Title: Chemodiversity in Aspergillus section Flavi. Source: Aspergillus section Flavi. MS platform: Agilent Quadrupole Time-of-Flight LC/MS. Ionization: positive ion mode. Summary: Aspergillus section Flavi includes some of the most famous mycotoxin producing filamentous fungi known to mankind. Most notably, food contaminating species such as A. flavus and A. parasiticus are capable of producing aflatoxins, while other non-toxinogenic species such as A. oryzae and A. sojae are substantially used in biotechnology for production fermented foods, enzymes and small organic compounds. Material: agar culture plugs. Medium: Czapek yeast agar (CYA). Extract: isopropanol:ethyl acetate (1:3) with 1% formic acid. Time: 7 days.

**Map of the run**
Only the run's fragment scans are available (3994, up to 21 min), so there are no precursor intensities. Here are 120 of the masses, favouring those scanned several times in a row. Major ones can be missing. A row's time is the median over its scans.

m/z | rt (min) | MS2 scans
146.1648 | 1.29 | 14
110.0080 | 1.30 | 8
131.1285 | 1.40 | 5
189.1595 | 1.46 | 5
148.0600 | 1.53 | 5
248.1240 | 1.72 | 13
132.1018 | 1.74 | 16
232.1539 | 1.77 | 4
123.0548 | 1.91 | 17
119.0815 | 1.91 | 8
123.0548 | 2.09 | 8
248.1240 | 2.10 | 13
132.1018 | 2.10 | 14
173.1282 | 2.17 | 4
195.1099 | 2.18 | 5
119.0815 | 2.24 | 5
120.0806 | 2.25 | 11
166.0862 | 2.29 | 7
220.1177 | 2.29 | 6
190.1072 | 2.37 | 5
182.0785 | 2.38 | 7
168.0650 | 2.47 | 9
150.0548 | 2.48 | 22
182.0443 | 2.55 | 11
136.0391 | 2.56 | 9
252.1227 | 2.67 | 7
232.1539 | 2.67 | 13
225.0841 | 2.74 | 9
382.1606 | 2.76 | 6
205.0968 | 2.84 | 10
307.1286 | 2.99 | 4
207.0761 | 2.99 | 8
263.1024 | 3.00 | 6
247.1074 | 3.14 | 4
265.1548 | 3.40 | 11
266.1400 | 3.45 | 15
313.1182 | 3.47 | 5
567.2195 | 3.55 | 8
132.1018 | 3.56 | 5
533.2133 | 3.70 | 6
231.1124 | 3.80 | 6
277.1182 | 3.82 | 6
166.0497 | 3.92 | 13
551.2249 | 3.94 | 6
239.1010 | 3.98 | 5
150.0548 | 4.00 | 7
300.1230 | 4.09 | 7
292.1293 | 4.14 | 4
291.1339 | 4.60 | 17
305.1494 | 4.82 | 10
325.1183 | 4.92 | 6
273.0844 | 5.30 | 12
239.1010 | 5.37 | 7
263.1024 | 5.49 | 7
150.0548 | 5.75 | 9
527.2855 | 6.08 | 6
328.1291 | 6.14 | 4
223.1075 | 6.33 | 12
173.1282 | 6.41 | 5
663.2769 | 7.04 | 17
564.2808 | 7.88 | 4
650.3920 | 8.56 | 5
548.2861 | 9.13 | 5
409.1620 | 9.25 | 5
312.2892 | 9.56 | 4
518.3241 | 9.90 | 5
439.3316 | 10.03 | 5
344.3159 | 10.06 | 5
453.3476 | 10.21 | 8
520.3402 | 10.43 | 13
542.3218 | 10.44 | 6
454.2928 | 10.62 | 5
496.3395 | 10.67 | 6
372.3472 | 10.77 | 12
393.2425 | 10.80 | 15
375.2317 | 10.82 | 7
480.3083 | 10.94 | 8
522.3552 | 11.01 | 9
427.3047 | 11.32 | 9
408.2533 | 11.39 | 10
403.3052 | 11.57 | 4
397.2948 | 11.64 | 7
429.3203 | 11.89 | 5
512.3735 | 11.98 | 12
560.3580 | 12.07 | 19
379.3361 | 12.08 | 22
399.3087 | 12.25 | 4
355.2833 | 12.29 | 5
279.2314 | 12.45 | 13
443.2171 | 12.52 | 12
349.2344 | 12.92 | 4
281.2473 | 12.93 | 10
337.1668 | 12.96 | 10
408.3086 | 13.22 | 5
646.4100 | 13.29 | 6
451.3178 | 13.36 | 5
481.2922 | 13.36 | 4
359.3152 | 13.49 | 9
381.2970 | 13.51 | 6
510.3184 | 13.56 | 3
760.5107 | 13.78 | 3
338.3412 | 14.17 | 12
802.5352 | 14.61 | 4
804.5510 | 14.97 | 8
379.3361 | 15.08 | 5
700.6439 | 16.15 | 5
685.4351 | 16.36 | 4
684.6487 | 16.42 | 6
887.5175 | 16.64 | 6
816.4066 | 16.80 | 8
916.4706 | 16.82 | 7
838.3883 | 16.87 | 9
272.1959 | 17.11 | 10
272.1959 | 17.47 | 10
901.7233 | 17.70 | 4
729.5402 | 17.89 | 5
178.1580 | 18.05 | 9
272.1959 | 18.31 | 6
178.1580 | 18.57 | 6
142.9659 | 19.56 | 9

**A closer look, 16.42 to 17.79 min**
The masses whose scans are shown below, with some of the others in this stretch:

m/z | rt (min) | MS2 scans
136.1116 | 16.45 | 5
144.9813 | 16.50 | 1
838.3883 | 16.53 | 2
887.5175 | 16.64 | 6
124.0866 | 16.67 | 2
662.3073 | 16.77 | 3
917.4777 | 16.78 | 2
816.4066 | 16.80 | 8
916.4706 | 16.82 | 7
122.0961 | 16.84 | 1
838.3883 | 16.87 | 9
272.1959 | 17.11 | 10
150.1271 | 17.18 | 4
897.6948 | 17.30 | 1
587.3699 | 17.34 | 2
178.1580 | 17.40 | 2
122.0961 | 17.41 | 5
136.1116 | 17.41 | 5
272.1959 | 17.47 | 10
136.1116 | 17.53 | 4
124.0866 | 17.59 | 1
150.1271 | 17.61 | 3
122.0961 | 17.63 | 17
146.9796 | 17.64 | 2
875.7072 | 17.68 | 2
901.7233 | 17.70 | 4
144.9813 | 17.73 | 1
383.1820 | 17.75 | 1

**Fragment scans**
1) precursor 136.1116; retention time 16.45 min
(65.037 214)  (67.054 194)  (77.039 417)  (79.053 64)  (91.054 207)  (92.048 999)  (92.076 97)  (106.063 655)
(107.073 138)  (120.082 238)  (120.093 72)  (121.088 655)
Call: Composition C9H14N+; not identified further. A better scan would help confirm this.
Assigned peaks:
- m/z 67.054 C5H7+ (C4H7N lost)
- m/z 77.039 C6H5+ (C3H9N lost)
- m/z 79.053 C6H7+ (C3H7N lost)
- m/z 91.054 C7H7+ (C2H7N lost)
- m/z 92.048 C6H6N+ (C3H8 lost)
- m/z 107.073 C7H9N+•
- m/z 121.088 C8H11N+•

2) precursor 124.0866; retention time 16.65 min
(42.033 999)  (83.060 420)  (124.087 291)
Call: Composition C6H10N3+; not identified further.
Assigned peaks:
- m/z 42.033 C2H4N+ (C4H6N2 lost)
- m/z 83.060 C4H7N2+ (C2H3N lost)
- m/z 124.087 C6H10N3+ precursor

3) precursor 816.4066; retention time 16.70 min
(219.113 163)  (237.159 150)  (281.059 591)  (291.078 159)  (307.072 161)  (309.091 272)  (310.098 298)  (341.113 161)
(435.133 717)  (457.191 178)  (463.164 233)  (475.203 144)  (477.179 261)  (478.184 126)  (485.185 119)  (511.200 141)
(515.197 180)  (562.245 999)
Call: No formula scored well. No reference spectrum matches.

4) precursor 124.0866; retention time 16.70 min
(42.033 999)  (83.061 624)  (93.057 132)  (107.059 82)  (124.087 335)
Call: Composition C6H10N3+; not identified further.
Assigned peaks:
- m/z 42.033 C2H4N+ (C4H6N2 lost)
- m/z 83.061 C4H7N2+ (C2H3N lost)
- m/z 124.087 C6H10N3+ precursor

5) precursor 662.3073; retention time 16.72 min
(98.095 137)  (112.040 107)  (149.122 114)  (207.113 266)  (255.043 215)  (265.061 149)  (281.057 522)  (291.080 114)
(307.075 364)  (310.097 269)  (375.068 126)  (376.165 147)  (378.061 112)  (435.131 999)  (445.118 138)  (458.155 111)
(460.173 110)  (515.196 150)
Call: Low-mass fragments fit 112.040 C5H6NO2+. No formula scored well. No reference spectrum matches.

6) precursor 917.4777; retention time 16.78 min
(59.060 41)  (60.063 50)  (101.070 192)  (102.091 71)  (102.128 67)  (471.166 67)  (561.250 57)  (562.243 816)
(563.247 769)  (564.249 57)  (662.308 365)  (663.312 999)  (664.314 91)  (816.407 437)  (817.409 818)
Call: Low-mass fragments fit 102.128 C6H16N+, 102.091 C5H12NO+, 101.070 C4H9N2O+. No formula scored well. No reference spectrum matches.

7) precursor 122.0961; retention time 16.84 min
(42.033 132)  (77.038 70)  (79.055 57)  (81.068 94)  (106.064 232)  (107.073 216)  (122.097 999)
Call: Composition C8H12N+; not identified further.

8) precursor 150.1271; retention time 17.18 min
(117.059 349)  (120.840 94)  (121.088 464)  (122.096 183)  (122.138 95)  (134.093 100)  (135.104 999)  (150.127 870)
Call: Composition C10H16N+; not identified further.
Assigned peaks:
- m/z 121.088 C8H11N+•
- m/z 122.096 C8H12N+ (C2H4 lost)
- m/z 135.104 C9H13N+•
- m/z 150.127 C10H16N+ precursor

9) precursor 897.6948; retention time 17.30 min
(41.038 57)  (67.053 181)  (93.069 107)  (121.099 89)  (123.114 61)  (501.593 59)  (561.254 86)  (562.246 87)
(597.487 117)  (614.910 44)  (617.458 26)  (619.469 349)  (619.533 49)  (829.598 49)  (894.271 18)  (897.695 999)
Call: Ion formula probably C57H94NaO6+.
Assigned peaks:
- m/z 41.038 C3H5+
- m/z 93.069 C7H9+
- m/z 617.458 C41H61O4+
- m/z 897.695 C57H94NaO6+ precursor

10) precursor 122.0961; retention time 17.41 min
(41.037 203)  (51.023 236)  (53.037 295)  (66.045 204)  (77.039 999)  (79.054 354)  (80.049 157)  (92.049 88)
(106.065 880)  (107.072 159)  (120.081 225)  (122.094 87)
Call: Ion C8H12N+, likely [M+H]+ of C8H11N; structure open. Class: Pyridines and derivatives.
Assigned peaks:
- m/z 51.023 C4H3+ (C4H9N lost)
- m/z 53.037 C4H5+ (C4H7N lost)
- m/z 77.039 C6H5+ (C2H7N lost)
- m/z 79.054 C6H7+ (C2H5N lost)
- m/z 80.049 C5H6N+ (C3H6 lost)
- m/z 92.049 C6H6N+ (C2H6 lost)
- m/z 106.065 C7H8N+ (CH4 lost)
- m/z 107.072 C7H9N+•
Chance of each structure for C8H11N [M+H]+:
- 2,4,6-Trimethylpyridine, Cc1cc(C)nc(C)c1 0.28
- 2,3,6-trimethylpyridine, Cc1ccc(C)c(C)n1 0.06
- 2,3,5-Trimethylpyridine, Cc1cnc(C)c(C)c1 0.04
- none of these 0.62

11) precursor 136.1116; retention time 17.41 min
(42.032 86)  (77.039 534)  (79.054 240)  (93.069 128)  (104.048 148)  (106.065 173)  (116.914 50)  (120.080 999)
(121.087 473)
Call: Composition C9H14N+; not identified further.
Assigned peaks:
- m/z 77.039 C6H5+ (C3H9N lost)
- m/z 79.054 C6H7+ (C3H7N lost)
- m/z 106.065 C7H8N+ (C2H6 lost)
- m/z 120.080 C8H10N+ (CH4 lost)
- m/z 121.087 C8H11N+•

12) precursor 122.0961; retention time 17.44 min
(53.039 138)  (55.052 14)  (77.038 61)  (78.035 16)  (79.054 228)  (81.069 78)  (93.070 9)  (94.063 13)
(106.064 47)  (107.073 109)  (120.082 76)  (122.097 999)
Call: Composition C8H12N+; not identified further. Class: Pyridines and derivatives.
Assigned peaks:
- m/z 53.039 C4H5+ (C4H7N lost)
- m/z 77.038 C6H5+ (C2H7N lost)
- m/z 79.054 C6H7+ (C2H5N lost)
- m/z 81.069 C6H9+ (C2H3N lost)
- m/z 93.070 C7H9+ (CH3N lost)
- m/z 107.073 C7H9N+•
- m/z 122.097 C8H12N+ precursor

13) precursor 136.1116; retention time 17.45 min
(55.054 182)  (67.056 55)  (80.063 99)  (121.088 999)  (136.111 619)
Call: Composition C9H14N+; not identified further.
Assigned peaks:
- m/z 55.054 C4H7+ (C5H7N lost)
- m/z 121.088 C8H11N+•
- m/z 136.111 C9H14N+ precursor

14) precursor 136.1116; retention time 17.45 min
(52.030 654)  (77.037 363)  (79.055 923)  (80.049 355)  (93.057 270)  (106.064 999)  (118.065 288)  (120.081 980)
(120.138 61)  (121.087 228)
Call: Composition C9H14N+; not identified further.
Assigned peaks:
- m/z 79.055 C6H7+ (C3H7N lost)
- m/z 80.049 C5H6N+ (C4H8 lost)
- m/z 93.057 C6H7N+•
- m/z 106.064 C7H8N+ (C2H6 lost)
- m/z 120.081 C8H10N+ (CH4 lost)

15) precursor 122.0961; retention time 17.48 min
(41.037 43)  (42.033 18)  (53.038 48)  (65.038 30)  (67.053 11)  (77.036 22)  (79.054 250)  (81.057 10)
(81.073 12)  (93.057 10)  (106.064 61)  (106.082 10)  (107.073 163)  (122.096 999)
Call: Ion C8H12N+, likely [M+H]+ of C8H11N; structure open. Class: Pyridines and derivatives.
Assigned peaks:
- m/z 42.033 C2H4N+ (C6H8 lost)
- m/z 53.038 C4H5+ (C4H7N lost)
- m/z 65.038 C5H5+ (C3H7N lost)
- m/z 67.053 C5H7+ (C3H5N lost)
- m/z 79.054 C6H7+ (C2H5N lost)
- m/z 106.064 C7H8N+ (CH4 lost)
- m/z 107.073 C7H9N+•
- m/z 122.096 C8H12N+ precursor
Chance of each structure for C8H11N [M+H]+:
- 2,4,6-Trimethylpyridine, Cc1cc(C)nc(C)c1 0.48
- 2,3,6-trimethylpyridine, Cc1ccc(C)c(C)n1 0.06
- none of these 0.46

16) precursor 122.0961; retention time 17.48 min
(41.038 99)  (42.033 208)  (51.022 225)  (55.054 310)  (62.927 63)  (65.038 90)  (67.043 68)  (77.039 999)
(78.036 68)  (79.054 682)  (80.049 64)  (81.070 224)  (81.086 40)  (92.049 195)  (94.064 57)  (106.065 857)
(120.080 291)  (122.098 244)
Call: Ion C8H12N+, likely [M+H]+ of C8H11N; structure open. Class: Pyridines and derivatives.
Assigned peaks:
- m/z 41.038 C3H5+ (C5H7N lost)
- m/z 42.033 C2H4N+ (C6H8 lost)
- m/z 51.022 C4H3+ (C4H9N lost)
- m/z 55.054 C4H7+ (C4H5N lost)
- m/z 65.038 C5H5+ (C3H7N lost)
- m/z 77.039 C6H5+ (C2H7N lost)
- m/z 79.054 C6H7+ (C2H5N lost)
- m/z 80.049 C5H6N+ (C3H6 lost)
- m/z 81.070 C6H9+ (C2H3N lost)
- m/z 92.049 C6H6N+ (C2H6 lost)
- m/z 94.064 C6H8N+ (C2H4 lost)
- m/z 106.065 C7H8N+ (CH4 lost)
Chance of each structure for C8H11N [M+H]+:
- 2,4,6-Trimethylpyridine, Cc1cc(C)nc(C)c1 0.09
- 2,3,5-Trimethylpyridine, Cc1cnc(C)c(C)c1 0.07
- 2,4,5-trimethylpyridine, Cc1cc(C)c(C)cn1 0.06
- 2,3,6-trimethylpyridine, Cc1ccc(C)c(C)n1 0.05
- none of these 0.73

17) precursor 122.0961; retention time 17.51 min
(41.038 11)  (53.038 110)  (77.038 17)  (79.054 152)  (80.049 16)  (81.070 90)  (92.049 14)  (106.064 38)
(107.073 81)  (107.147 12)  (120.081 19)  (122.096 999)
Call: Composition C8H12N+; not identified further. Class: Pyridines and derivatives.
Assigned peaks:
- m/z 41.038 C3H5+ (C5H7N lost)
- m/z 53.038 C4H5+ (C4H7N lost)
- m/z 77.038 C6H5+ (C2H7N lost)
- m/z 79.054 C6H7+ (C2H5N lost)
- m/z 80.049 C5H6N+ (C3H6 lost)
- m/z 81.070 C6H9+ (C2H3N lost)
- m/z 92.049 C6H6N+ (C2H6 lost)
- m/z 106.064 C7H8N+ (CH4 lost)
- m/z 107.073 C7H9N+•
- m/z 122.096 C8H12N+ precursor

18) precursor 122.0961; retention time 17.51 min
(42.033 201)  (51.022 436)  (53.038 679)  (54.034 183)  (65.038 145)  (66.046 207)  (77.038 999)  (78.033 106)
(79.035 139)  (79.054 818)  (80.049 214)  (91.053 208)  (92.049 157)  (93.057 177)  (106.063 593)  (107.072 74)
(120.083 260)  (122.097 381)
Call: Composition C8H12N+; not identified further. Class: Pyridines and derivatives.
Assigned peaks:
- m/z 42.033 C2H4N+ (C6H8 lost)
- m/z 51.022 C4H3+ (C4H9N lost)
- m/z 53.038 C4H5+ (C4H7N lost)
- m/z 54.034 C3H4N+ (C5H8 lost)
- m/z 65.038 C5H5+ (C3H7N lost)
- m/z 77.038 C6H5+ (C2H7N lost)
- m/z 78.033 C5H4N+ (C3H8 lost)
- m/z 79.054 C6H7+ (C2H5N lost)
- m/z 80.049 C5H6N+ (C3H6 lost)
- m/z 91.053 C7H7+ (CH5N lost)
- m/z 92.049 C6H6N+ (C2H6 lost)
- m/z 93.057 C6H7N+•
- m/z 122.097 C8H12N+ precursor

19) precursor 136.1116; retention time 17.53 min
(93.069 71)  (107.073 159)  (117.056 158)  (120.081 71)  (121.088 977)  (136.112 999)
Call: Composition C9H14N+; not identified further.
Assigned peaks:
- m/z 93.069 C7H9+ (C2H5N lost)
- m/z 107.073 C7H9N+•
- m/z 120.081 C8H10N+ (CH4 lost)
- m/z 121.088 C8H11N+•
- m/z 136.112 C9H14N+ precursor

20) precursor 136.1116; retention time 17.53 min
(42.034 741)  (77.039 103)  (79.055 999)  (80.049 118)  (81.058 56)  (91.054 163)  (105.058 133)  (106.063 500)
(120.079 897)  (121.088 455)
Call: Composition C9H14N+; not identified further.
Assigned peaks:
- m/z 42.034 C2H4N+ (C7H10 lost)
- m/z 77.039 C6H5+ (C3H9N lost)
- m/z 79.055 C6H7+ (C3H7N lost)
- m/z 80.049 C5H6N+ (C4H8 lost)
- m/z 91.054 C7H7+ (C2H7N lost)
- m/z 121.088 C8H11N+•

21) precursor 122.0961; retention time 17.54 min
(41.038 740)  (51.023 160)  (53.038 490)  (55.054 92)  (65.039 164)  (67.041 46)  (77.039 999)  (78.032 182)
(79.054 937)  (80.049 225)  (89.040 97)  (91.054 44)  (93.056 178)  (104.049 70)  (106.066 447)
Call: Ion C8H12N+, likely [M+H]+ of C8H11N; structure open. Class: Pyridines and derivatives.
Assigned peaks:
- m/z 41.038 C3H5+ (C5H7N lost)
- m/z 51.023 C4H3+ (C4H9N lost)
- m/z 53.038 C4H5+ (C4H7N lost)
- m/z 55.054 C4H7+ (C4H5N lost)
- m/z 65.039 C5H5+ (C3H7N lost)
- m/z 77.039 C6H5+ (C2H7N lost)
- m/z 79.054 C6H7+ (C2H5N lost)
- m/z 80.049 C5H6N+ (C3H6 lost)
- m/z 91.054 C7H7+ (CH5N lost)
- m/z 93.056 C6H7N+•
Chance of each structure for C8H11N [M+H]+:
- 2,4,6-Trimethylpyridine, Cc1cc(C)nc(C)c1 0.28
- 2,3,6-trimethylpyridine, Cc1ccc(C)c(C)n1 0.06
- 2,3,5-Trimethylpyridine, Cc1cnc(C)c(C)c1 0.04
- none of these 0.62

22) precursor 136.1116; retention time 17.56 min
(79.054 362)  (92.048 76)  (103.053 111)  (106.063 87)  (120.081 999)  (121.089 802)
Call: Composition C9H14N+; not identified further.
Assigned peaks:
- m/z 79.054 C6H7+ (C3H7N lost)
- m/z 120.081 C8H10N+ (CH4 lost)
- m/z 121.089 C8H11N+•

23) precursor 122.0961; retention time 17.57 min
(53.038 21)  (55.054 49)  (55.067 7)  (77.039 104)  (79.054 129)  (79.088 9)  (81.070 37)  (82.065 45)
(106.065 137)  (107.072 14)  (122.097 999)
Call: Ion C8H12N+, likely [M+H]+ of C8H11N; structure open. Class: Pyridines and derivatives.
Assigned peaks:
- m/z 53.038 C4H5+ (C4H7N lost)
- m/z 55.054 C4H7+ (C4H5N lost)
- m/z 77.039 C6H5+ (C2H7N lost)
- m/z 79.054 C6H7+ (C2H5N lost)
- m/z 81.070 C6H9+ (C2H3N lost)
- m/z 82.065 C5H8N+ (C3H4 lost)
- m/z 106.065 C7H8N+ (CH4 lost)
- m/z 107.072 C7H9N+•
- m/z 122.097 C8H12N+ precursor
Chance of each structure for C8H11N [M+H]+:
- 2,4,6-Trimethylpyridine, Cc1cc(C)nc(C)c1 0.48
- 2,3,6-trimethylpyridine, Cc1ccc(C)c(C)n1 0.06
- none of these 0.46

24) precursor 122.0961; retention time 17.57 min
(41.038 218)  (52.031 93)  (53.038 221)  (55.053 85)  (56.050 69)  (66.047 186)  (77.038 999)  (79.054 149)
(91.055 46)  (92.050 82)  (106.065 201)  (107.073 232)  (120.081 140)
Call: Ion C8H12N+, likely [M+H]+ of C8H11N; structure open.
Assigned peaks:
- m/z 41.038 C3H5+ (C5H7N lost)
- m/z 53.038 C4H5+ (C4H7N lost)
- m/z 55.053 C4H7+ (C4H5N lost)
- m/z 56.050 C3H6N+ (C5H6 lost)
- m/z 77.038 C6H5+ (C2H7N lost)
- m/z 79.054 C6H7+ (C2H5N lost)
- m/z 91.055 C7H7+ (CH5N lost)
- m/z 92.050 C6H6N+ (C2H6 lost)
- m/z 106.065 C7H8N+ (CH4 lost)
- m/z 107.073 C7H9N+•
Chance of each structure for C8H11N [M+H]+:
- N,N-Dimethylaniline, CN(C)c1ccccc1 0.20
- 1-cyclopenta-2,4-dien-1-ylidene-N,N-dimethylmethanamine, CN(C)C=C1C=CC=C1 0.05
- none of these 0.75

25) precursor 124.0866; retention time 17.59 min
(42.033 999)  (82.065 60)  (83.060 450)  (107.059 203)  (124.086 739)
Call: Composition C6H10N3+; not identified further.
Assigned peaks:
- m/z 42.033 C2H4N+ (C4H6N2 lost)
- m/z 82.065 C5H8N+ (CH2N2 lost)
- m/z 83.060 C4H7N2+ (C2H3N lost)
- m/z 107.059 C6H7N2+ (NH3 lost)
- m/z 124.086 C6H10N3+ precursor

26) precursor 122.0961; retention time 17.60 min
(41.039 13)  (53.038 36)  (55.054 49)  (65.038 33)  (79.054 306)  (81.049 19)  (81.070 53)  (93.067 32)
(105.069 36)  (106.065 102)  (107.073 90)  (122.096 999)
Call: Ion C8H12N+, likely [M+H]+ of C8H11N; structure open. Class: Pyridines and derivatives.
Assigned peaks:
- m/z 41.039 C3H5+ (C5H7N lost)
- m/z 53.038 C4H5+ (C4H7N lost)
- m/z 55.054 C4H7+ (C4H5N lost)
- m/z 65.038 C5H5+ (C3H7N lost)
- m/z 79.054 C6H7+ (C2H5N lost)
- m/z 81.070 C6H9+ (C2H3N lost)
- m/z 105.069 C8H9+ (NH3 lost)
- m/z 106.065 C7H8N+ (CH4 lost)
- m/z 107.073 C7H9N+•
- m/z 122.096 C8H12N+ precursor
Chance of each structure for C8H11N [M+H]+:
- 2,4,6-Trimethylpyridine, Cc1cc(C)nc(C)c1 0.48
- 2,3,6-trimethylpyridine, Cc1ccc(C)c(C)n1 0.06
- none of these 0.46

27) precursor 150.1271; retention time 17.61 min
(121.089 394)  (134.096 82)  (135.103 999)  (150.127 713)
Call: Composition C10H16N+; not identified further.
Assigned peaks:
- m/z 121.089 C8H11N+•
- m/z 134.096 C9H12N+ (CH4 lost)
- m/z 135.103 C9H13N+•
- m/z 150.127 C10H16N+ precursor

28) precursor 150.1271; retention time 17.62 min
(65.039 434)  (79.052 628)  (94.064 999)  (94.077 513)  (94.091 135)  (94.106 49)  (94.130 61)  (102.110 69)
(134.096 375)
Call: Composition C10H16N+; not identified further.
Assigned peaks:
- m/z 65.039 C5H5+ (C5H11N lost)
- m/z 94.064 C6H8N+ (C4H8 lost)
- m/z 134.096 C9H12N+ (CH4 lost)

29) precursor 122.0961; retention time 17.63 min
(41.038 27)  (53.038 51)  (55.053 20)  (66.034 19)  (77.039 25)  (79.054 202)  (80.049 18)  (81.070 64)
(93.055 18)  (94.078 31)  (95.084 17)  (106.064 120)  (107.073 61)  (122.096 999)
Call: Composition C8H12N+; not identified further. Class: Pyridines and derivatives.
Assigned peaks:
- m/z 41.038 C3H5+ (C5H7N lost)
- m/z 53.038 C4H5+ (C4H7N lost)
- m/z 66.034 C4H4N+ (C4H8 lost)
- m/z 77.039 C6H5+ (C2H7N lost)
- m/z 79.054 C6H7+ (C2H5N lost)
- m/z 80.049 C5H6N+ (C3H6 lost)
- m/z 81.070 C6H9+ (C2H3N lost)
- m/z 106.064 C7H8N+ (CH4 lost)
- m/z 107.073 C7H9N+•
- m/z 122.096 C8H12N+ precursor

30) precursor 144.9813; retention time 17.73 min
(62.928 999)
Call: Ion formula probably C2H7ClO3P+. A better scan would help confirm this. Much of the strong signal is not assigned to this ion.

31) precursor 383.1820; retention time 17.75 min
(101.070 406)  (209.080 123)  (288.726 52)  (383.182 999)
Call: Ion formula probably C21H28NaO5+. A better scan would help confirm this.

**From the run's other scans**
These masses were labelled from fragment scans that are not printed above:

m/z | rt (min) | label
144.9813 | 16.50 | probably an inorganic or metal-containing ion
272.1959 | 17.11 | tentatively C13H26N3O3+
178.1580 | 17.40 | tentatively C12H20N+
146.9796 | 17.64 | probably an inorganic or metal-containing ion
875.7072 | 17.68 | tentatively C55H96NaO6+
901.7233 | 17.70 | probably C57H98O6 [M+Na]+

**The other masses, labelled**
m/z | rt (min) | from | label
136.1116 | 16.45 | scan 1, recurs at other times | probably C9H14N+ (perhaps background, or a peak's tail)
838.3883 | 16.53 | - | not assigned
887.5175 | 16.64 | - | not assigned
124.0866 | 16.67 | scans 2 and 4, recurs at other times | C6H10N3+ (perhaps background, or a peak's tail)
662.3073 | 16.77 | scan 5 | not assigned
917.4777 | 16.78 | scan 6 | not assigned
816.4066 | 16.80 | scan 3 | not assigned
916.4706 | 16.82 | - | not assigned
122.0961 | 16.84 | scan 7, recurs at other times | probably C8H12N+ (perhaps background, or a peak's tail)
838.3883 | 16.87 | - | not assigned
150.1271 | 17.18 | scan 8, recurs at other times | C10H16N+ (perhaps background, or a peak's tail)
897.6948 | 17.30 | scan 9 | tentatively C57H94NaO6+
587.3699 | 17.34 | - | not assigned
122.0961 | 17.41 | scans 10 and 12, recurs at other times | probably C8H11N [M+H]+ (perhaps background, or a peak's tail)
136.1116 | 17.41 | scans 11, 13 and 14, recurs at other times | C9H14N+ (perhaps background, or a peak's tail)
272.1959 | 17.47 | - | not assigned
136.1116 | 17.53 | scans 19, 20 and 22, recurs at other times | C9H14N+ (perhaps background, or a peak's tail)
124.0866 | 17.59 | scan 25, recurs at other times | C6H10N3+ (perhaps background, or a peak's tail)
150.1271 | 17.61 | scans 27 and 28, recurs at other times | C10H16N+ (perhaps background, or a peak's tail)
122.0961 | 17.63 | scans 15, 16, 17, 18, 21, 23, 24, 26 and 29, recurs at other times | probably C8H11N [M+H]+ (perhaps background, or a peak's tail)
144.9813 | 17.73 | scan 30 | tentatively C2H7ClO3P+ (the spectrum may be mixed)
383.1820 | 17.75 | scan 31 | tentatively C21H28NaO5+